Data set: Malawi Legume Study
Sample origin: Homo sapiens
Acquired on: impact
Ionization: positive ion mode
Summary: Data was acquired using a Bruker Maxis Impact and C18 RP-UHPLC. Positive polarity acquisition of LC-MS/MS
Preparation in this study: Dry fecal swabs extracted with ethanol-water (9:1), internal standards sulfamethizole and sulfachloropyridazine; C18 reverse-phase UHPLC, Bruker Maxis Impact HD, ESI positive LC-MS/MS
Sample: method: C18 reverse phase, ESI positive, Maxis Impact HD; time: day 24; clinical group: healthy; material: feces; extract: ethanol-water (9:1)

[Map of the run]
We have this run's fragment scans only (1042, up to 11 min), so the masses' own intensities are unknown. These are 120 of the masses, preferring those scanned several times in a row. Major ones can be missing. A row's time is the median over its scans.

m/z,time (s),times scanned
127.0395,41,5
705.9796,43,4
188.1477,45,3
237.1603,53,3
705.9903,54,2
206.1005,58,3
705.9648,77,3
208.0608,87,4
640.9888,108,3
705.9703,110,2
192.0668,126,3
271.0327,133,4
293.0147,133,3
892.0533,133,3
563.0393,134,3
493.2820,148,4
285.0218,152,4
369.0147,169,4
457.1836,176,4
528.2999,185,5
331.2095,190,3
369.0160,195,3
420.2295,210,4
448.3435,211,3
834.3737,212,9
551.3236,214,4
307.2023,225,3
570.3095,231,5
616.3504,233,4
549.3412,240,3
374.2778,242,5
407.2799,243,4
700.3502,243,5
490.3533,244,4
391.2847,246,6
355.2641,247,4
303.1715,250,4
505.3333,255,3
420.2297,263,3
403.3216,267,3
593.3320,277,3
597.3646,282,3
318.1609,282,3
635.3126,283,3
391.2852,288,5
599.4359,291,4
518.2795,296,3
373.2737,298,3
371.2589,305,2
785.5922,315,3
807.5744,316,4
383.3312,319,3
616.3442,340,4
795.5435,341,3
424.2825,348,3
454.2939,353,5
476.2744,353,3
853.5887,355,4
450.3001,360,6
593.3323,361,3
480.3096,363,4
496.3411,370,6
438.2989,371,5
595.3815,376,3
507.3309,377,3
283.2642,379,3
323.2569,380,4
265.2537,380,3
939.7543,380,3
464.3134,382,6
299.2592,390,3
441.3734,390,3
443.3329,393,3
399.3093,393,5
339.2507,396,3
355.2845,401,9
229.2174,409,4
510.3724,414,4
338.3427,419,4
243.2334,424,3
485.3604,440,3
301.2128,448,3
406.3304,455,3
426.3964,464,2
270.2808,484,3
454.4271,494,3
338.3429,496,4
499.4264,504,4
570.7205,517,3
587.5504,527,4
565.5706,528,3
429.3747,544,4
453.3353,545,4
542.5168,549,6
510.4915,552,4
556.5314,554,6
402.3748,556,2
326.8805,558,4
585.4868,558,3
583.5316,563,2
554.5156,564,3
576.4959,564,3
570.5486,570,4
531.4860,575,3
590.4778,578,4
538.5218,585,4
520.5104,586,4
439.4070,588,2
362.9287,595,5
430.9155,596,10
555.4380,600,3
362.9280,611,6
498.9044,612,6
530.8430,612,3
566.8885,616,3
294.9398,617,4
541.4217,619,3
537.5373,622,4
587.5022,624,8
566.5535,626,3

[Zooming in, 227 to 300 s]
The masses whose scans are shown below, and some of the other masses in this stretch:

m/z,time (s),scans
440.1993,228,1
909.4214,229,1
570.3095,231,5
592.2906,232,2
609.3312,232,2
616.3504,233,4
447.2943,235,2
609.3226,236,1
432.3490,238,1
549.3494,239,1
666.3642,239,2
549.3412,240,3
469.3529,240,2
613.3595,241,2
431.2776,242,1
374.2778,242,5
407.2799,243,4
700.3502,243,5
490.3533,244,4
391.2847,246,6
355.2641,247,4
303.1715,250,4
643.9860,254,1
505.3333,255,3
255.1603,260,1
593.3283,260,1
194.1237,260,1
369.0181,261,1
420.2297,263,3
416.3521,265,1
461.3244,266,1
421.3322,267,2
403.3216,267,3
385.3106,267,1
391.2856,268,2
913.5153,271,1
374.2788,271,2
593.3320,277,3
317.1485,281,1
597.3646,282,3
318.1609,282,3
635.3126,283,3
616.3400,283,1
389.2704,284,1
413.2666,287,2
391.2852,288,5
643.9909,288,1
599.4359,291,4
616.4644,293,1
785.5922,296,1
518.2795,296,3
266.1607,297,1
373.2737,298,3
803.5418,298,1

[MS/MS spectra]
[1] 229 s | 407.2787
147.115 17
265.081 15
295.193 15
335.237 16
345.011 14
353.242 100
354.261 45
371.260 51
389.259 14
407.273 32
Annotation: Likely formula C24H38O5 ([M+H]+, ion C24H39O5+).

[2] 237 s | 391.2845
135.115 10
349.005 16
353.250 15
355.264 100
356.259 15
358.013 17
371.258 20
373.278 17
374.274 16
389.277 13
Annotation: Ion formula C24H39O4+; adduct and structure open.

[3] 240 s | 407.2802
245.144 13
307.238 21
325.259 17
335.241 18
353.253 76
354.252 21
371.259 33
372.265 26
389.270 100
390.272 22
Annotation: Likely formula C24H38O5 ([M+H]+, ion C24H39O5+).

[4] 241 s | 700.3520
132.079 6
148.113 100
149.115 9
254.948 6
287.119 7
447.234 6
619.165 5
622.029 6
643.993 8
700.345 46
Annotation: Tentative composition C42H46N5O5+. Likely class: Carboxylic acids and derivatives.
Fragment ions: m/z 148.113 C10H14N+; m/z 287.119 C19H15N2O+; m/z 447.234 C32H31O2+; m/z 700.345 precursor
Ranked candidates for C42H45N5O5 [M+H]+: Adouetine Z, CN(C)C(Cc1ccccc1)C(=O)N1CCCC1C(=O)NC1C(O)=NC(Cc2ccccc2)C(O)=NC=Cc2ccc(cc2)OC1c1ccccc1 (46%); other (54%)

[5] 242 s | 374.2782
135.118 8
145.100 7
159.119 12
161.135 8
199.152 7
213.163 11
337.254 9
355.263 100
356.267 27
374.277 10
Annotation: Candidate ion formulas, none certain: C22H36N3O2+ 0.27. Fragments with one fitting formula: 135.118 C10H15+.

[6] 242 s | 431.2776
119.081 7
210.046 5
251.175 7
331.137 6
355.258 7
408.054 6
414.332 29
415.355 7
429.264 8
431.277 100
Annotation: Tentative composition C24H40NaO5+. A better scan would help confirm this.

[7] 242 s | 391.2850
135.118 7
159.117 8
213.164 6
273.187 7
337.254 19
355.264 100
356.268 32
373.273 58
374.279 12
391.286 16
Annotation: [M+H]+ of C24H38O4; best candidate, uncertain: 12-Ketolithocholic acid, CC(CCC(=O)O)C1CCC2C3CCC4CC(O)CCC4(C)C3CC(=O)C12C. Likely class: Steroids and steroid derivatives.
Fragment ions: m/z 135.118 C10H15+; m/z 159.117 C12H15+; m/z 213.164 C16H21+; m/z 337.254 C24H33O+; m/z 355.264 C24H35O2+; m/z 373.273 C24H37O3+; m/z 391.286 precursor
Ranked candidates for C24H38O4 [M+H]+: 12-Ketolithocholic acid, CC(CCC(=O)O)C1CCC2C3CCC4CC(O)CCC4(C)C3CC(=O)C12C (58%); CC(CCC(=O)O)C1CCC2C3CCC4CCCCC4(C)C3C(=O)C(O)C12C (7%); 3beta-Hydroxy-11-oxo-5beta-cholan-24-oic Acid, CC(CCC(=O)O)C1CCC2C3CCC4CC(O)CCC4(C)C3C(=O)CC12C (4%); 3a,7k-chenodeoxy-cholic-acid, CC(CCC(=O)O)C1CCC2C3C(=O)CC4CC(O)CCC4(C)C3CCC12C (4%); 7beta-Hydroxy-12-oxo-5beta-cholan-24-oic Acid, CC(CCC(=O)O)C1CCC2C3C(O)CC4CCCCC4(C)C3CC(=O)C12C (4%); other (23%)

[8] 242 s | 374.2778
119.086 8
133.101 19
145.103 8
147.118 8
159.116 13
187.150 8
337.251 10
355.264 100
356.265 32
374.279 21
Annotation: Fragments with one fitting formula: 147.118 C11H15+, 133.101 C10H13+, 119.086 C9H11+.

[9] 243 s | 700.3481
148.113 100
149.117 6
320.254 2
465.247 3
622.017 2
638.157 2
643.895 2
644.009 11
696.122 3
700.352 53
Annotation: [M+H]+ of C42H45N5O5; a weak lead is Adouetine Z, CN(C)C(Cc1ccccc1)C(=O)N1CCCC1C(=O)NC1C(O)=NC(Cc2ccccc2)C(O)=NC=Cc2ccc(cc2)OC1c1ccccc1 or something close to it.
Fragment ions: m/z 148.113 C10H14N+; m/z 700.352 precursor

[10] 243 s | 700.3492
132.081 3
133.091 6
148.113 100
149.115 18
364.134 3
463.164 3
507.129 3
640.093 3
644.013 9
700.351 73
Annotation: Likely formula C42H45N5O5 ([M+H]+, ion C42H46N5O5+). Likely class: Carboxylic acids and derivatives.
Fragment ions: m/z 148.113 C10H14N+; m/z 700.351 precursor
Ranked candidates for C42H45N5O5 [M+H]+: Adouetine Z, CN(C)C(Cc1ccccc1)C(=O)N1CCCC1C(=O)NC1C(O)=NC(Cc2ccccc2)C(O)=NC=Cc2ccc(cc2)OC1c1ccccc1 (43%); CN(C)C(Cc1ccccc1)C(=O)NC(=O)C1CCCN1C1C(=O)NC(Cc2ccccc2)C(=O)NC=Cc2ccc(cc2)OC1c1ccccc1 (19%); other (38%)

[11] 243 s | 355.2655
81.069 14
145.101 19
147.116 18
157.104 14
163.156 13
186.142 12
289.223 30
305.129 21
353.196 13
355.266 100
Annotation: Comes out with scan 7, and together they fit one molecule, C24H38O4, as [M+H]+ there and [M+H-2H2O]+ here. So this ion is probably C24H35O2+.

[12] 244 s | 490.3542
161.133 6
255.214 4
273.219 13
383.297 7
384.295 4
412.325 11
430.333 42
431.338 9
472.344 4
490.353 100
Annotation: Ion formula C29H48NO5+; adduct and structure open. A better scan would help confirm this.
Fragment ions: m/z 161.133 C12H17+; m/z 383.297 C26H39O2+; m/z 430.333 C27H44NO3+; m/z 472.344 C29H46NO4+; m/z 490.353 precursor

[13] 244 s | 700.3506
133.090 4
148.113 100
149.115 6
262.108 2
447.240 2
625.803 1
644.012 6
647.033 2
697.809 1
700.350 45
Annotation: Tentative composition C42H46N5O5+. Likely class: Carboxylic acids and derivatives.
Fragment ions: m/z 148.113 C10H14N+; m/z 700.350 precursor
Ranked candidates for C42H45N5O5 [M+H]+: Adouetine Z, CN(C)C(Cc1ccccc1)C(=O)N1CCCC1C(=O)NC1C(O)=NC(Cc2ccccc2)C(O)=NC=Cc2ccc(cc2)OC1c1ccccc1 (34%); CN(C)C(Cc1ccccc1)C(=O)NC(=O)C1CCCN1C1C(=O)NC(Cc2ccccc2)C(=O)NC=Cc2ccc(cc2)OC1c1ccccc1 (10%); other (56%)

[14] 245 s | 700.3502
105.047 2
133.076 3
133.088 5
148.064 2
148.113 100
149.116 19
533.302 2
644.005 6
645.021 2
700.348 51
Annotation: Tentative composition C42H46N5O5+. Likely class: Carboxylic acids and derivatives.
Fragment ions: m/z 148.113 C10H14N+; m/z 700.348 precursor
Ranked candidates for C42H45N5O5 [M+H]+: Adouetine Z, CN(C)C(Cc1ccccc1)C(=O)N1CCCC1C(=O)NC1C(O)=NC(Cc2ccccc2)C(O)=NC=Cc2ccc(cc2)OC1c1ccccc1 (34%); CN(C)C(Cc1ccccc1)C(=O)NC(=O)C1CCCN1C1C(=O)NC(Cc2ccccc2)C(=O)NC=Cc2ccc(cc2)OC1c1ccccc1 (10%); other (56%)

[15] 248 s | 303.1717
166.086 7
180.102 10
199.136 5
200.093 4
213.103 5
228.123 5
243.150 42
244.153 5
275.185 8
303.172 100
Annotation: [M+H]+ of C17H22N2O3; a weak lead is CCC1=C(C)C(=O)NC1=Cc1[nH]c(C)c(CCC(=O)O)c1C or something close to it. A better scan would help confirm this.
Fragment ions: m/z 166.086 C9H12NO2+; m/z 180.102 C10H14NO2+; m/z 213.103 C13H13N2O+; m/z 243.150 C15H19N2O+; m/z 303.172 precursor
Ranked candidates for C17H22N2O3 [M+H]+: CCC1=C(C)C(=O)NC1=Cc1[nH]c(C)c(CCC(=O)O)c1C (21%); CCC1=C(CC)C(=Cc2[nH]cc(CCC(=O)O)c2C)NC1=O (8%); CCC1=C(C)C(=O)NC1=Cc1cc(C)c(CCCC(=O)O)[nH]1 (6%); CCC1=C(C)C(=Cc2[nH]cc(CCC(=O)OC)c2C)NC1=O (5%); CCC1=C(C)C(=O)NC1=Cc1[nH]cc(CCC(=O)OC)c1C (3%); other (57%)

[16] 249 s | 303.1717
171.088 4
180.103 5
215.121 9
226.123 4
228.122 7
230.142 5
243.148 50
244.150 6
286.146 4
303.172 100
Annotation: Likely formula C17H22N2O3 ([M+H]+, ion C17H23N2O3+). A better scan would help confirm this.
Fragment ions: m/z 180.103 C10H14NO2+; m/z 226.123 C15H16NO+; m/z 243.148 C15H19N2O+; m/z 286.146 C17H20NO3+; m/z 303.172 precursor
Ranked candidates for C17H22N2O3 [M+H]+: CCC1=C(C)C(=O)NC1=Cc1[nH]c(C)c(CCC(=O)O)c1C (19%); CCC1=C(C)C(=O)NC1=Cc1cc(C)c(CCCC(=O)O)[nH]1 (9%); CCC1=C(CC)C(=Cc2[nH]cc(CCC(=O)O)c2C)NC1=O (9%); CC=C1C(=Cc2[nH]cc(CCC(=O)OC)c2C)NC(=O)C1C (8%); CCC1=C(C)C(=Cc2[nH]cc(CCC(=O)OC)c2C)NC1=O (4%); other (51%)

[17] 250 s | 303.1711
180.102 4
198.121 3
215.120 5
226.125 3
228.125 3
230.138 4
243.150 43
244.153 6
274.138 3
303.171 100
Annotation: Likely formula C17H22N2O3 ([M+H]+, ion C17H23N2O3+).
Fragment ions: m/z 180.102 C10H14NO2+; m/z 215.120 C13H15N2O+; m/z 226.125 C15H16NO+; m/z 243.150 C15H19N2O+; m/z 303.171 precursor

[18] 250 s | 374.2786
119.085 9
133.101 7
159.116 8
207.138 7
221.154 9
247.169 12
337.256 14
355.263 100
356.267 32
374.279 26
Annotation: Candidate ion formulas, none certain: C22H36N3O2+ 0.34. Fragments with one fitting formula: 133.101 C10H13+.

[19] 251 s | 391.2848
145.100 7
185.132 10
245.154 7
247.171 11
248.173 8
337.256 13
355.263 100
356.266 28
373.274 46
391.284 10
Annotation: [M+H-H2O]+ of C24H40O5; probably cholic acid, CC(CCC(=O)O)C1CCC2C3C(O)CC4CC(O)CCC4(C)C3CC(O)C12C or a near isomer. Likely class: Steroids and steroid derivatives.
Fragment ions: m/z 145.100 C11H13+; m/z 185.132 C14H17+; m/z 245.154 C16H21O2+; m/z 247.171 C16H23O2+; m/z 355.263 C24H35O2+; m/z 373.274 C24H37O3+; m/z 391.284 precursor
Ranked candidates: cholic acid, CC(CCC(=O)O)C1CCC2C3C(O)CC4CC(O)CCC4(C)C3CC(O)C12C as [M+H-H2O]+ (35%); CC(CCC(=O)O)C1CCC2C3CCC4CC(O)CCC4(C)C34OC4CC12C as [M+H]+ (4%); 3beta-Hydroxy-11-oxo-5beta-cholan-24-oic Acid, CC(CCC(=O)O)C1CCC2C3CCC4CC(O)CCC4(C)C3C(=O)CC12C as [M+H]+ (4%); CC(CCC(=O)O)C1CCC2C3C(O)CC4CC(O)CCC4(C)C3C(O)CC12C as [M+H-H2O]+ (4%); 3alpha,12alpha,15alpha-Trihydroxy-5beta-cholan-24-oic Acid, CC(CCC(=O)O)C1CC(O)C2C3CCC4CC(O)CCC4(C)C3CC(O)C12C as [M+H-H2O]+ (4%); other (49%)

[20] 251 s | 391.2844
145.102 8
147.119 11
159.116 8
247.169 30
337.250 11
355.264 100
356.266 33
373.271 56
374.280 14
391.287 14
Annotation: [M+H-H2O]+ of C24H40O5; probably cholic acid, CC(CCC(=O)O)C1CCC2C3C(O)CC4CC(O)CCC4(C)C3CC(O)C12C or a near isomer. Likely class: Steroids and steroid derivatives.
Fragment ions: m/z 145.102 C11H13+; m/z 159.116 C12H15+; m/z 247.169 C16H23O2+; m/z 337.250 C24H33O+; m/z 355.264 C24H35O2+; m/z 373.271 C24H37O3+; m/z 391.287 precursor
Ranked candidates: cholic acid, CC(CCC(=O)O)C1CCC2C3C(O)CC4CC(O)CCC4(C)C3CC(O)C12C as [M+H-H2O]+ (35%); CC(CCC(=O)O)C1CCC2C3CCC4CC(O)CCC4(C)C34OC4CC12C as [M+H]+ (4%); 3beta-Hydroxy-11-oxo-5beta-cholan-24-oic Acid, CC(CCC(=O)O)C1CCC2C3CCC4CC(O)CCC4(C)C3C(=O)CC12C as [M+H]+ (4%); CC(CCC(=O)O)C1CCC2C3C(O)CC4CC(O)CCC4(C)C3C(O)CC12C as [M+H-H2O]+ (4%); 3alpha,12alpha,15alpha-Trihydroxy-5beta-cholan-24-oic Acid, CC(CCC(=O)O)C1CC(O)C2C3CCC4CC(O)CCC4(C)C3CC(O)C12C as [M+H-H2O]+ (4%); other (49%)

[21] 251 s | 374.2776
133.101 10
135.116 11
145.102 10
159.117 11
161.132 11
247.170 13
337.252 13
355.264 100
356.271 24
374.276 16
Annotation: Candidate ion formulas, none certain: C22H36N3O2+ 0.22. Fragments with one fitting formula: 161.132 C12H17+, 159.117 C12H15+, 145.102 C11H13+, 133.101 C10H13+.

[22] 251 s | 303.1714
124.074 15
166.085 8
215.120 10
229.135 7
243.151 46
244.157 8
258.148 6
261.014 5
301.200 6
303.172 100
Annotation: Tentative composition C17H23N2O3+.
Fragment ions: m/z 166.085 C9H12NO2+; m/z 229.135 C14H17N2O+; m/z 243.151 C15H19N2O+; m/z 258.148 C16H20NO2+

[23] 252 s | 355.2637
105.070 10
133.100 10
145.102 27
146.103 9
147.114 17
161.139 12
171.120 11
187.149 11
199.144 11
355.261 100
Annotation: Appears at about the same time as scan 7, and the two masses fit one molecule, C24H38O4, as [M+H]+ there and [M+H-2H2O]+ here. The ion is then C24H35O2+.

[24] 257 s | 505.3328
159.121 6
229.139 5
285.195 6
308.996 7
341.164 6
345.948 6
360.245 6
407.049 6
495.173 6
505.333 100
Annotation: Tentative composition C24H50NaO9+. This ion alone may not settle the call.

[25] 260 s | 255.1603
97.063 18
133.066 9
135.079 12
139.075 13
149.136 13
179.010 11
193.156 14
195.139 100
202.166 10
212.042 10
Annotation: Tentative composition C14H23O4+.
Fragment ions: m/z 139.075 C8H11O2+; m/z 195.139 C12H19O2+

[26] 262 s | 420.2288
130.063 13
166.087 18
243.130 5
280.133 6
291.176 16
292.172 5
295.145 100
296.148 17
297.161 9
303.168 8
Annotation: Tentative composition C25H30N3O3+.
Fragment ions: m/z 166.087 C9H12NO2+; m/z 280.133 C18H18NO2+; m/z 291.176 C21H23O+; m/z 292.172 C20H22NO+; m/z 295.145 C18H19N2O2+; m/z 297.161 C18H21N2O2+; m/z 303.168 C17H23N2O3+

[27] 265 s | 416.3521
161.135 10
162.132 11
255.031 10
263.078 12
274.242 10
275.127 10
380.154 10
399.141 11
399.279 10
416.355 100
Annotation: Tentative composition C27H46NO2+.

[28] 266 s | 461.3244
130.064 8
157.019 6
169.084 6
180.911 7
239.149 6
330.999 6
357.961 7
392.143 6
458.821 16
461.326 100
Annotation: Tentative composition C28H45O5+. A better scan would help confirm this.

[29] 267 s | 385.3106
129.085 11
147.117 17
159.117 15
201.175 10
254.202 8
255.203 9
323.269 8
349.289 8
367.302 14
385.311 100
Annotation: Tentative composition C26H41O2+.

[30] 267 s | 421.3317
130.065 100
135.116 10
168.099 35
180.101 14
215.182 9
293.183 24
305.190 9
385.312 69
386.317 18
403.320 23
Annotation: Likely formula C26H44O4 ([M+H]+, ion C26H45O4+). Some main peaks are unassigned, so the spectrum may be mixed.

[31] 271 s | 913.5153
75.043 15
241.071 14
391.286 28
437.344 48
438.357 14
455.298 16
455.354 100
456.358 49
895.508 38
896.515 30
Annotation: Likely formula C47H76O17 ([M+H]+, ion C47H77O17+).
Fragment ions: m/z 75.043 C3H7O2+; m/z 241.071 C11H13O6+; m/z 391.286 C24H39O4+; m/z 455.354 C30H47O3+; m/z 895.508 C47H75O16+
Ranked candidates for C47H76O17 [M+H]+: Hoduloside III, CC(C)=CC1CC(C)(O)C2C3CCC4C5(C)CCC(OC6OCC(O)C(OC7OC(CO)C(O)C(O)C7O)C6OC6OC(C)C(O)C(O)C6O)C(C)(C)C5CCC4(C)C34COC2(C4)O1 (22%); CC(C)=CC1CC(C)(O)C2C3CCC4C5(C)CCC(OC6OCC(O)C(OC7OC(C)C(O)C(O)C7O)C6OC6OC(CO)C(O)C(O)C6O)C(C)(C)C5CCC4(C)C34COC2(C4)O1 (13%); Cyclamiretin a, CC1OC(OC2C(OC3COC(OC4CCC5(C)C(CCC6(C)C5CCC57OCC8(CCC(C)(C=O)CC85)C(O)CC67C)C4(C)C)C(O)C3O)OC(CO)C(O)C2O)C(O)C(O)C1O (9%); CC(C)=CC1CC(OC2OC(C)C(O)C(O)C2O)(C2CCC3(C)C2CCC2C4(C)CCC(OC5OCC(O)C(O)C5OC5OC(CO)C(O)C(O)C5O)C(C)(C)C4CCC23C)C(=O)O1 (9%); CC(C)=CC1CC(O)(C2CCC3(C)C2C(=O)CC2C4(C)CCC(OC5OCC(O)C(OC6OC(CO)C(O)C(O)C6O)C5OC5OC(C)C(O)C(O)C5O)C(C)(C)C4CCC23C)CO1 (4%); other (43%)

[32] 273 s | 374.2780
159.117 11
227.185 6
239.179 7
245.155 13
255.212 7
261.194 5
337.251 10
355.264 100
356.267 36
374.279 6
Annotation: Candidate ion formulas, none certain: C22H36N3O2+ 0.22. Fragments with one fitting formula: 159.117 C12H15+.

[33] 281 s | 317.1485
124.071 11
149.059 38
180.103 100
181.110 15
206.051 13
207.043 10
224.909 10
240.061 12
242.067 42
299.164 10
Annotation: Candidate ion formulas, none certain: C17H21N2O4+ 0.15.

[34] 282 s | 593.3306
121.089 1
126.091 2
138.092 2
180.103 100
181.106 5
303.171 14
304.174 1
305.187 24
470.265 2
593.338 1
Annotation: [M+H]+ of C33H44N4O6; best candidate, uncertain: Urobilinogen, CCC1=C(C)C(Cc2[nH]c(Cc3[nH]c(CC4NC(=O)C(C)=C4CC)c(C)c3CCC(=O)O)c(CCC(=O)O)c2C)NC1=O. Likely class: Tetrapyrroles and derivatives.
Fragment ions: m/z 180.103 C10H14NO2+; m/z 303.171 C17H23N2O3+; m/z 305.187 C17H25N2O3+; m/z 593.338 precursor
Ranked candidates for C33H44N4O6 [M+H]+: Urobilinogen, CCC1=C(C)C(Cc2[nH]c(Cc3[nH]c(CC4NC(=O)C(C)=C4CC)c(C)c3CCC(=O)O)c(CCC(=O)O)c2C)NC1=O (62%); CCC1=C(C)C(Cc2[nH]c(Cc3[nH]c(CC4NC(=O)C(CC)=C4C)c(C)c3CCC(=O)O)c(CCC(=O)O)c2C)NC1=O (6%); other (32%)

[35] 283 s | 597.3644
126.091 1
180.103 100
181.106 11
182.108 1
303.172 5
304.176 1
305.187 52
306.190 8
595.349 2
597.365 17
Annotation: [M+H]+ of C33H48N4O6, probably Stercobilinogen, CCC1C(=O)NC(Cc2[nH]c(Cc3[nH]c(CC4NC(=O)C(C)C4CC)c(C)c3CCC(=O)O)c(CCC(=O)O)c2C)C1C. Likely class: Tetrapyrroles and derivatives.
Fragment ions: m/z 180.103 C10H14NO2+; m/z 303.172 C17H23N2O3+; m/z 305.187 C17H25N2O3+; m/z 597.365 precursor
Ranked candidates for C33H48N4O6 [M+H]+: Stercobilinogen, CCC1C(=O)NC(Cc2[nH]c(Cc3[nH]c(CC4NC(=O)C(C)C4CC)c(C)c3CCC(=O)O)c(CCC(=O)O)c2C)C1C (72%); other (28%)

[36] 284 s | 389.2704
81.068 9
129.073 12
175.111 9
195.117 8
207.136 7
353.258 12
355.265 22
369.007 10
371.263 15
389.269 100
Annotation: Ion formula C24H37O4+; adduct and structure open. A better scan would help confirm this.

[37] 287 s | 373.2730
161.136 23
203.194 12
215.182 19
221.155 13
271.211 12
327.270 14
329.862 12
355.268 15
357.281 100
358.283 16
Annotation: Tentative composition C24H37O3+. Some main peaks are unassigned, so the spectrum may be mixed.

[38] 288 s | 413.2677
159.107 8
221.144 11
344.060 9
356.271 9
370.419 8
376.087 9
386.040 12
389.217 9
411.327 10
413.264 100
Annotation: Tentative composition C24H38NaO4+. A better scan would help confirm this.

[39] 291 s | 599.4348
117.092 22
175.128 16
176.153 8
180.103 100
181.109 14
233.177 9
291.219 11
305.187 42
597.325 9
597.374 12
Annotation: Ion formula C30H63O11+; adduct and structure open. A better scan would help confirm this. Some main peaks are unassigned, so the spectrum may be mixed.

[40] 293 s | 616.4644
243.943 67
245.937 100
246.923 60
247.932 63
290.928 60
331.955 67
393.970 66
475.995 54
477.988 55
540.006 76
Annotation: Tentative composition C30H66NO11+. A better scan would help confirm this. Some main peaks are unassigned, so the spectrum may be mixed.

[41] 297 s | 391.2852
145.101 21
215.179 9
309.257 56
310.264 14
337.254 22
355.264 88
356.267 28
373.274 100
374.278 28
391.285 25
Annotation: Tentative: 12-Ketolithocholic acid (C24H38O4, [M+H]+), CC(CCC(=O)O)C1CCC2C3CCC4CC(O)CCC4(C)C3CC(=O)C12C, or a close isomer. Belongs to Steroids and steroid derivatives.
Fragment ions: m/z 145.101 C11H13+; m/z 215.179 C16H23+; m/z 309.257 C23H33+; m/z 337.254 C24H33O+; m/z 355.264 C24H35O2+; m/z 373.274 C24H37O3+; m/z 391.285 precursor

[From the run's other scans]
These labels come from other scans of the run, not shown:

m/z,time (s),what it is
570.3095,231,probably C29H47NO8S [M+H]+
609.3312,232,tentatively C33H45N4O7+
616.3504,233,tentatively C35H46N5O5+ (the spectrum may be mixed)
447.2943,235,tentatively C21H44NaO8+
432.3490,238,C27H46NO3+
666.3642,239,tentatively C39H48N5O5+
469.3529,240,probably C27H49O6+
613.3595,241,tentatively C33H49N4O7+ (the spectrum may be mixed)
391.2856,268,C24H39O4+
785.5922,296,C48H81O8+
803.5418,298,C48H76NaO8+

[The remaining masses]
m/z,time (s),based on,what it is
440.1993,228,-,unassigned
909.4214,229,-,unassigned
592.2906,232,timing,probably [M+Na]+ of the molecule that gives 570.3095 (C29H47NO8S)
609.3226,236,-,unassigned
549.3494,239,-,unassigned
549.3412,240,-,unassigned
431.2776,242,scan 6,tentatively C24H40NaO5+
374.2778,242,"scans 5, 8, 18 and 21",unassigned
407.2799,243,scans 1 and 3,probably C24H38O5 [M+H]+
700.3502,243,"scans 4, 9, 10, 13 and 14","tentatively Adouetine Z or an isomer, C42H45N5O5 [M+H]+"
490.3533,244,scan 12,probably C29H48NO5+
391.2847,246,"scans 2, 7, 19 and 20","likely cholic acid or an isomer, C24H40O5 [M+H-H2O]+"
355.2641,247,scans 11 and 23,probably C24H35O2+ (the spectrum may be mixed)
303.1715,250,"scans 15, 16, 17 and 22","tentatively CCC1=C(C)C(=O)NC1=Cc1[nH]c(C)c(CCC(=O)O)c1C or an isomer, C17H22N2O3 [M+H]+"
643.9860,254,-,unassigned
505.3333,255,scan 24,tentatively C24H50NaO9+
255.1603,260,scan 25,tentatively C14H23O4+
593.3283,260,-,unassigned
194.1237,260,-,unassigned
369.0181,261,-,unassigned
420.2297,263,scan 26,tentatively C25H30N3O3+
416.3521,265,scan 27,tentatively C27H46NO2+
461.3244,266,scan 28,tentatively C28H45O5+
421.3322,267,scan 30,probably C26H44O4 [M+H]+ (the spectrum may be mixed)
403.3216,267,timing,probably [M+H-H2O]+ of the molecule that gives 421.3322 (C26H44O4)
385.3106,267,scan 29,tentatively C26H41O2+
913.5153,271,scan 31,probably C47H76O17 [M+H]+
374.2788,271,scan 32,unassigned
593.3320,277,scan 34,"tentatively Urobilinogen, C33H44N4O6 [M+H]+"
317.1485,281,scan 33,unassigned
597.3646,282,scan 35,"likely Stercobilinogen, C33H48N4O6 [M+H]+"
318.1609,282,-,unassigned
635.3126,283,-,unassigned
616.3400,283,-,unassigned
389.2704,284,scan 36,probably C24H37O4+
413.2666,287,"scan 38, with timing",probably [M+Na]+ of the molecule that gives 391.2852 (tentatively 12-Ketolithocholic acid or an isomer)
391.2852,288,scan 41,"tentatively 12-Ketolithocholic acid or an isomer, C24H38O4 [M+H]+"
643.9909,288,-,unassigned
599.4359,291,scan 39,probably C30H63O11+ (the spectrum may be mixed)
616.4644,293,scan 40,tentatively C30H66NO11+ (the spectrum may be mixed)
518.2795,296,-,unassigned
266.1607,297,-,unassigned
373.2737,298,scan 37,tentatively C24H37O3+ (the spectrum may be mixed)

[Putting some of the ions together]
- At 231 s, 2 masses probably come from one molecule, C29H47NO8S: 570.3095 [M+H]+ and 592.2906 [M+Na]+.
- At 267 s, 2 masses probably come from one molecule, C26H44O4: 421.3322 [M+H]+ and 403.3216 [M+H-H2O]+.
- At 288 s, 2 masses probably come from one molecule, tentatively 12-Ketolithocholic acid or an isomer (C24H38O4): 391.2852 [M+H]+ and 413.2666 [M+Na]+.